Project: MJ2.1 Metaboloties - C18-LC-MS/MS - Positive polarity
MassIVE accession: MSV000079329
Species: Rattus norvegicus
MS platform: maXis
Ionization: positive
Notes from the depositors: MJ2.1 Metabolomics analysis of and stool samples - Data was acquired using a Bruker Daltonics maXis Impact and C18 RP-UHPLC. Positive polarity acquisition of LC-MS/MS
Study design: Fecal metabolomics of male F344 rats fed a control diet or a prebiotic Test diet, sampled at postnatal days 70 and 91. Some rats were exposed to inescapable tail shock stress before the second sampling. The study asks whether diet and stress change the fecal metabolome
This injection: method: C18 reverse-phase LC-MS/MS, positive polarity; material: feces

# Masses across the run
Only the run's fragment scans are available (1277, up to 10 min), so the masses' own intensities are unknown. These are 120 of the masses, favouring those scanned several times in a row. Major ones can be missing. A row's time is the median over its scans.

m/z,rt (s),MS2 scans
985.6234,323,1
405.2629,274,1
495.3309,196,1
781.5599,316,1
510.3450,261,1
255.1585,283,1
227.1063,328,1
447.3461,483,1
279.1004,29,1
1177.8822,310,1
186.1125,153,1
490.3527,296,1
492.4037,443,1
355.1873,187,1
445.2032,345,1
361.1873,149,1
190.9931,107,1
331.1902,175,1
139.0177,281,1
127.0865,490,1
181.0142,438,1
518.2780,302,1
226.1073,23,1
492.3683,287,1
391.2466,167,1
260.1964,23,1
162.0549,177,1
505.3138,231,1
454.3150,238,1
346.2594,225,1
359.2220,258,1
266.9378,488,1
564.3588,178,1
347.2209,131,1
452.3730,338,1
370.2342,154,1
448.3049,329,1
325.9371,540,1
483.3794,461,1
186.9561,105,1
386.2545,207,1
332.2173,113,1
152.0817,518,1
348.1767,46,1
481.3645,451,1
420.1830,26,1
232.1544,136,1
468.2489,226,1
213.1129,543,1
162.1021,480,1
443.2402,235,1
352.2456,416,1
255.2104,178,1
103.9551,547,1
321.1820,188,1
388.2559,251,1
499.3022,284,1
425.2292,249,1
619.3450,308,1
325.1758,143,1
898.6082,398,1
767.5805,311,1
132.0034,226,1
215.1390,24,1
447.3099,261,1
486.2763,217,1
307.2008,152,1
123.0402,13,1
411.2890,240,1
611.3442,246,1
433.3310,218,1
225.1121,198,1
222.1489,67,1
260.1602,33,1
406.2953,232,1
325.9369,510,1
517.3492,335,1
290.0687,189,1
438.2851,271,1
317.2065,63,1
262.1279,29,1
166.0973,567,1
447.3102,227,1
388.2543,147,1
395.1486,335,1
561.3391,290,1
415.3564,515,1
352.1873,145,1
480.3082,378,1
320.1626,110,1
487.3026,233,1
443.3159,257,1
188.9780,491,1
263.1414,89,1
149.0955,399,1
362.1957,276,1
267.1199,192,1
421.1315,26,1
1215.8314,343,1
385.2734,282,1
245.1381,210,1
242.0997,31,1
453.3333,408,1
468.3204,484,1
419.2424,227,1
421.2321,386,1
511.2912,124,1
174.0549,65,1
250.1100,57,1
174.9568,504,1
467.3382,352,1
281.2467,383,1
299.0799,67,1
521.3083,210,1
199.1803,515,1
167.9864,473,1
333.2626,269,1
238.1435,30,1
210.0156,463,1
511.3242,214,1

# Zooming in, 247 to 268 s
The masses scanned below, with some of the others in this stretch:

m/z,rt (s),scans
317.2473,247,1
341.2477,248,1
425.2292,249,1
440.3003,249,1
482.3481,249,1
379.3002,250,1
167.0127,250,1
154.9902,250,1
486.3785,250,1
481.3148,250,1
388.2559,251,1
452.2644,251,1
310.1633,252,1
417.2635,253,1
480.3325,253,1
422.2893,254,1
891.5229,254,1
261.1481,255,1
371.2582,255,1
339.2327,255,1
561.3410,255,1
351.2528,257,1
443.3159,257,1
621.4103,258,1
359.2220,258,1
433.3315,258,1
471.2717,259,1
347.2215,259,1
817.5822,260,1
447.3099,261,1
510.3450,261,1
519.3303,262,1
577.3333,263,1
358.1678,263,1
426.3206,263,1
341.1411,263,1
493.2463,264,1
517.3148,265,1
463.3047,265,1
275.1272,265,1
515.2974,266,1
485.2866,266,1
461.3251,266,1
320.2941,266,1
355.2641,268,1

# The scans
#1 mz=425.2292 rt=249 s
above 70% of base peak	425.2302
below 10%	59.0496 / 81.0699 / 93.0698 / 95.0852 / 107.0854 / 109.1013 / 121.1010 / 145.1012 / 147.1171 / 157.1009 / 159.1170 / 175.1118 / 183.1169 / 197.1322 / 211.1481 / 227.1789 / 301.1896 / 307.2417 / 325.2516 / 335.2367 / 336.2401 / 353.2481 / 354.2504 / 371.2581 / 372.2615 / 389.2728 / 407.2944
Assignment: Tentatively Dehydrocholic acid, CC(CCC(=O)O)C1CCC2C3C(=O)CC4CC(=O)CCC4(C)C3CC(=O)C12C or a related isomer (C24H34O5, [M+Na]+).
Ranked candidates for C24H34O5 [M+Na]+:
Dehydrocholic acid, CC(CCC(=O)O)C1CCC2C3C(=O)CC4CC(=O)CCC4(C)C3CC(=O)C12C (11%)
Telocinobufagin, CC12CCC(O)CC1(O)CCC1C2CCC2(C)C(c3ccc(=O)oc3)CCC12O (8%)
Gamabufotalin, CC12CCC(O)CC1CCC1C2C(O)CC2(C)C(c3ccc(=O)oc3)CCC12O (8%)
12alpha-hydroxybufalin, CC12CCC(O)CC1CCC1C2CC(O)C2(C)C(c3ccc(=O)oc3)CCC12O (6%)
Bufogenin B, CC12CCC(O)CC1CCC1C2CCC2(C)C(c3ccc(=O)oc3)C(O)CC12O (5%)
none of these (62%)

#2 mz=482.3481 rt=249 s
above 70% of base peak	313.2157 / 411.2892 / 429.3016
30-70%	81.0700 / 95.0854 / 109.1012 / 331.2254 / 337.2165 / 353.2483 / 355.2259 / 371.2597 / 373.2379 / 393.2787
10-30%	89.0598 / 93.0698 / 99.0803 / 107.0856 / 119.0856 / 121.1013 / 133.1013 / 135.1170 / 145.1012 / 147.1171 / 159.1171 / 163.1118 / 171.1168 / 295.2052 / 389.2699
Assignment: Ion formula C27H48NO6+; adduct and structure open. Class: Steroids and steroid derivatives.

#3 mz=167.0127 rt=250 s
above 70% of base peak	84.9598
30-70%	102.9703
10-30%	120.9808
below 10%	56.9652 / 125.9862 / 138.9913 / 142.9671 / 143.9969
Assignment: Reads as inorganic or metal-containing ion.

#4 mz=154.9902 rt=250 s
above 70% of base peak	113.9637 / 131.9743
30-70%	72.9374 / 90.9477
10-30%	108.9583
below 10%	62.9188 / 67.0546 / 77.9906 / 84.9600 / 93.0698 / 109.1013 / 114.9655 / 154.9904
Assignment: Reads as inorganic or metal-containing ion.

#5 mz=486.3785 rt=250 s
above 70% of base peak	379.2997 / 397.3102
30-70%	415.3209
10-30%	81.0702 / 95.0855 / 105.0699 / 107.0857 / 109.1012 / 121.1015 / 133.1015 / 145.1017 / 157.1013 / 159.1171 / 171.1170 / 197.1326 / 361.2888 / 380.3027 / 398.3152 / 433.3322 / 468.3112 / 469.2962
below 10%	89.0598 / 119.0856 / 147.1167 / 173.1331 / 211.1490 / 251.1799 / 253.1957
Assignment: Likely formula C27H48O6 ([M+NH4]+, ion C27H52NO6+). Class: Steroids and steroid derivatives.

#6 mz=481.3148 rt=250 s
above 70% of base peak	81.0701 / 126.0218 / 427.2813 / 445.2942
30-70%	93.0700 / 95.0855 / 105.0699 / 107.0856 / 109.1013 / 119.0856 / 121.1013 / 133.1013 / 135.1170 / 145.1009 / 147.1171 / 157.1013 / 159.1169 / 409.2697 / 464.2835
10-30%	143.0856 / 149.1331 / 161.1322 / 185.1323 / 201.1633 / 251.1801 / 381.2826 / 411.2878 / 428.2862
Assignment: Mass differences fit 2 H2O to 445.2942. Ion formula probably C27H45O7+.

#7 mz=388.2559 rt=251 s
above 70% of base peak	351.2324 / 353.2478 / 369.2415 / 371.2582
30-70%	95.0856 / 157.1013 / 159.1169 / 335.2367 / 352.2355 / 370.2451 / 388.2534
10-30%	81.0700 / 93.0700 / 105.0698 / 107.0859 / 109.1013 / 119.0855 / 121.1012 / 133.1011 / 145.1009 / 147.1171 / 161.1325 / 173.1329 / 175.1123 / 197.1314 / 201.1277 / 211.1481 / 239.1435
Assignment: Mass differences fit H2O to 370.2451, 2 H2O to 352.2355. Ion formula C24H35O4+; adduct and structure open. Class: Steroids and steroid derivatives. The selected precursor is its M+1 isotope peak.

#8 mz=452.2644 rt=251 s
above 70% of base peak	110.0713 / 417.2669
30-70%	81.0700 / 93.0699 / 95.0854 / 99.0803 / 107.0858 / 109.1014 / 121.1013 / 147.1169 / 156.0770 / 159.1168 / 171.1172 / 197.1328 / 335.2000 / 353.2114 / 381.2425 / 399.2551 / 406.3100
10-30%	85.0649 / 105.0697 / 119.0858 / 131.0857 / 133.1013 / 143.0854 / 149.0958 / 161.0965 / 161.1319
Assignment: Ion formula probably C24H38NO7+.

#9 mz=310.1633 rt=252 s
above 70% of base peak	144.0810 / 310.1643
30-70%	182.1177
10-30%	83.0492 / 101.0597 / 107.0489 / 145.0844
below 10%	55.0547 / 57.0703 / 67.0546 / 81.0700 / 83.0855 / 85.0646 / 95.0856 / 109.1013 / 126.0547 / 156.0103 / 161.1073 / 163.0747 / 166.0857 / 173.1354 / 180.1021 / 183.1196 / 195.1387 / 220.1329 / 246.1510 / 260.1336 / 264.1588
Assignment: Mass differences fit CH2O2 to 264.1588. By mass alone: 144.0810 C10H10N+, 101.0597 C5H9O2+, 83.0492 C5H7O+, 55.0547 C4H7+. Formula candidates: C16H24NO5+, score 0.35.

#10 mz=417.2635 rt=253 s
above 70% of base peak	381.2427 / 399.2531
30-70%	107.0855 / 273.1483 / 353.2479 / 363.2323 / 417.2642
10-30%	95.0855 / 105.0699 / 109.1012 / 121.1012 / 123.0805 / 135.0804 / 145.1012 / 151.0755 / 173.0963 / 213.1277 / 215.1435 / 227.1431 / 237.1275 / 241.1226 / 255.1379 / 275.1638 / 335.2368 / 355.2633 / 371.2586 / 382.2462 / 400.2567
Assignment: Ion formula C25H37O5+; adduct and structure open. Class: Prenol lipids.

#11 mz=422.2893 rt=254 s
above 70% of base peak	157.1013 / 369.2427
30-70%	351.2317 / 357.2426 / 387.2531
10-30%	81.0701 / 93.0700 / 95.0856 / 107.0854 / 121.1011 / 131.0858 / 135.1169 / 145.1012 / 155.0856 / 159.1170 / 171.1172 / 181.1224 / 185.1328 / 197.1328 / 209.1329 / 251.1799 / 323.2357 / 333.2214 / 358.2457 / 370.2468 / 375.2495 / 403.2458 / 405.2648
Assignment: Likely formula C24H36O5 ([M+NH4]+, ion C24H40NO5+). Class: Steroids and steroid derivatives.

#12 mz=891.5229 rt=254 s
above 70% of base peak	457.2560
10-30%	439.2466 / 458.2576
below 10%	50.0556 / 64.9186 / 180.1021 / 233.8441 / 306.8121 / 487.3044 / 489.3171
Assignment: Ion formula probably C50H76NaO12+.

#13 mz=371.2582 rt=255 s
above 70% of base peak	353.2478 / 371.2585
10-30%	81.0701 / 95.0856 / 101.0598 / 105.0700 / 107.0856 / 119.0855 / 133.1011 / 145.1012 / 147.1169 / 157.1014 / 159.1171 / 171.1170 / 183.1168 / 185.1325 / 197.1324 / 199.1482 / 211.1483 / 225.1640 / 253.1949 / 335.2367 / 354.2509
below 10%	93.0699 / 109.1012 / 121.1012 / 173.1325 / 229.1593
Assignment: Ion formula C24H35O3+; adduct and structure open. Class: Steroids and steroid derivatives.

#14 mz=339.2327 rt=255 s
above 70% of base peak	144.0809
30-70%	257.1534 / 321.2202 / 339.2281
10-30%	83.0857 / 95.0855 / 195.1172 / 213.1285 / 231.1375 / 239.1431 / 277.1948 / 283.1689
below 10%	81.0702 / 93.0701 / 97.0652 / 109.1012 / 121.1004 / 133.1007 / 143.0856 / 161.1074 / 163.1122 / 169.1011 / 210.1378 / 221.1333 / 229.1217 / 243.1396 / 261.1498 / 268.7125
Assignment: By mass alone: 109.1012 C8H13+, 95.0855 C7H11+, 93.0701 C7H9+, 83.0857 C6H11+, 81.0702 C6H9+.

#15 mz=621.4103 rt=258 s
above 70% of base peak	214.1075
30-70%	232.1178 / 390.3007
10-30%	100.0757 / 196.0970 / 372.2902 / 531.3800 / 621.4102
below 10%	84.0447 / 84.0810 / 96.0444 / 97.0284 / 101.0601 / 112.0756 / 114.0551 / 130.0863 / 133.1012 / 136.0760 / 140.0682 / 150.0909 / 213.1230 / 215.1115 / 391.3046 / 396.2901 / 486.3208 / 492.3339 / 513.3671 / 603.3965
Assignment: By mass alone: 114.0551 C5H8NO2+, 100.0757 C5H10NO+. Formula candidates: C34H57N2O8+, score 0.86; C32H58N2NaO8+, score 0.11. If right, neutral C34H56N2O8, [M+H]+.

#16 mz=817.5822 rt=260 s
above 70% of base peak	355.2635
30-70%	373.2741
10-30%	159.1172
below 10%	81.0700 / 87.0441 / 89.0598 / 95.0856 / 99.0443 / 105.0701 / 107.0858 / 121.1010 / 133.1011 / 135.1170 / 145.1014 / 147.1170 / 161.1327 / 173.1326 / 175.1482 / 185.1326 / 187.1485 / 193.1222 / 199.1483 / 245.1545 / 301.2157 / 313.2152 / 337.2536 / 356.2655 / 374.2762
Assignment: Ion formula C48H81O10+; adduct and structure open. Class: Steroids and steroid derivatives.

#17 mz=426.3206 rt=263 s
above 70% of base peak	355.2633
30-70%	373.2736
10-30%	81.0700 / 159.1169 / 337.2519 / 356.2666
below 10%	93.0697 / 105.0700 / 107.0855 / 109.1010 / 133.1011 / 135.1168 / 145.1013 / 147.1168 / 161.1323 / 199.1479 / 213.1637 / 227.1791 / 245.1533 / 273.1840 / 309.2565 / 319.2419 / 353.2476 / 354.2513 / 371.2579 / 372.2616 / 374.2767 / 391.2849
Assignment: [M+NH4]+ of C24H40O5. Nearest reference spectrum cholic acid, CC(CCC(=O)O)C1CCC2C3C(O)CC4CC(O)CCC4(C)C3CC(O)C12C; the fit is partial, so an isomer is as likely. Class: Steroids and steroid derivatives.

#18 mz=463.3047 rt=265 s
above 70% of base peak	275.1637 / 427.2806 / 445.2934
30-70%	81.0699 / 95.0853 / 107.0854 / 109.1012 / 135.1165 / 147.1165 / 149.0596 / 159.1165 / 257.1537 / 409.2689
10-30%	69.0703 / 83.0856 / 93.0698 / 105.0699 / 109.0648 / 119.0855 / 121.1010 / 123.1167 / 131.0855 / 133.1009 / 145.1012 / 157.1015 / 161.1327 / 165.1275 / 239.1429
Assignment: Mass differences fit H2O to 445.2934. Ion formula C27H43O6+; adduct and structure open.

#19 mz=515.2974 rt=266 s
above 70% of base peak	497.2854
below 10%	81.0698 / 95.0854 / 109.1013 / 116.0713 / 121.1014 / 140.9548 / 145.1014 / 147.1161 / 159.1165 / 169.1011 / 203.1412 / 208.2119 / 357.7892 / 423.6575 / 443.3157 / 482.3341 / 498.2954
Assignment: By mass alone: 145.1014 C11H13+, 109.1013 C8H13+, 81.0698 C6H9+. Formula candidates: C28H44NaO7+, score 0.82; C25H43N2O9+, score 0.11. If right, neutral C28H44O7, [M+Na]+.

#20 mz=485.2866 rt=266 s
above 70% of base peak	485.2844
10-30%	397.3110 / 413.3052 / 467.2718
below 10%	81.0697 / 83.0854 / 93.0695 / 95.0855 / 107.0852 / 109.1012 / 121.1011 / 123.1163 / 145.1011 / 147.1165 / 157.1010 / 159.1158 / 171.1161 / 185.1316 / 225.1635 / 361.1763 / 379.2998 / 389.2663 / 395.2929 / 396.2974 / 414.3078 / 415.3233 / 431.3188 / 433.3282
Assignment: By mass alone: 145.1011 C11H13+, 109.1012 C8H13+, 107.0852 C8H11+, 95.0855 C7H11+, 81.0697 C6H9+.

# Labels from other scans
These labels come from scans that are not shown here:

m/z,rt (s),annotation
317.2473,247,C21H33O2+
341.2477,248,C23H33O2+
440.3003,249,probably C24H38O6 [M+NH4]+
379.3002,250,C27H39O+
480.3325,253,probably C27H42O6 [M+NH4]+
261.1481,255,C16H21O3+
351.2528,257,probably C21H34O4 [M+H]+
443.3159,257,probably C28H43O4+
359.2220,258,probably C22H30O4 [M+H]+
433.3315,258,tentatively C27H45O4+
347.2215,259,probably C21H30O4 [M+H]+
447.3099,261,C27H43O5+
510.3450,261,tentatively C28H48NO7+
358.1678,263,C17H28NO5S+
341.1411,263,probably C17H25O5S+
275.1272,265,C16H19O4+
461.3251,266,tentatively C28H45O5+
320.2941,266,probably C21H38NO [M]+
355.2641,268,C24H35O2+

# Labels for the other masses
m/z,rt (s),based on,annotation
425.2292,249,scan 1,"tentatively Dehydrocholic acid or an isomer, C24H34O5 [M+Na]+"
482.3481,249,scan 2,C27H48NO6+
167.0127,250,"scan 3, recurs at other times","probably an inorganic or metal-containing ion (perhaps background, or a peak's tail)"
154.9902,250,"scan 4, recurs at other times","probably an inorganic or metal-containing ion (perhaps background, or a peak's tail)"
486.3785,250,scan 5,probably C27H48O6 [M+NH4]+
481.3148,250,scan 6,tentatively C27H45O7+
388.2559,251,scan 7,perhaps an isotope peak of C24H35O4+
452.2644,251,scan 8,tentatively C24H38NO7+
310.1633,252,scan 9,unlabelled
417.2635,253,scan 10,C25H37O5+
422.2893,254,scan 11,probably C24H36O5 [M+NH4]+
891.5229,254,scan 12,tentatively C50H76NaO12+
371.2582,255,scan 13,C24H35O3+
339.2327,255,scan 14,unlabelled
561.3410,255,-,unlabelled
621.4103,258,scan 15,unlabelled
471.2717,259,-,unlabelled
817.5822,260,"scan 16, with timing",probably [2M+H]+ of the molecule that gives 426.3206 (tentatively cholic acid or an isomer)
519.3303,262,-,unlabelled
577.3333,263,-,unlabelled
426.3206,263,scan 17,"tentatively cholic acid or an isomer, C24H40O5 [M+NH4]+"
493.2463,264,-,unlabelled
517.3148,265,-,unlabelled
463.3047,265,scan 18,C27H43O6+
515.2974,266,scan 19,unlabelled
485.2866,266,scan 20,unlabelled

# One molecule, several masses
- At 263 s, 2 masses probably come from one molecule, tentatively cholic acid or an isomer (C24H40O5): 426.3206 [M+NH4]+ and 817.5822 [2M+H]+.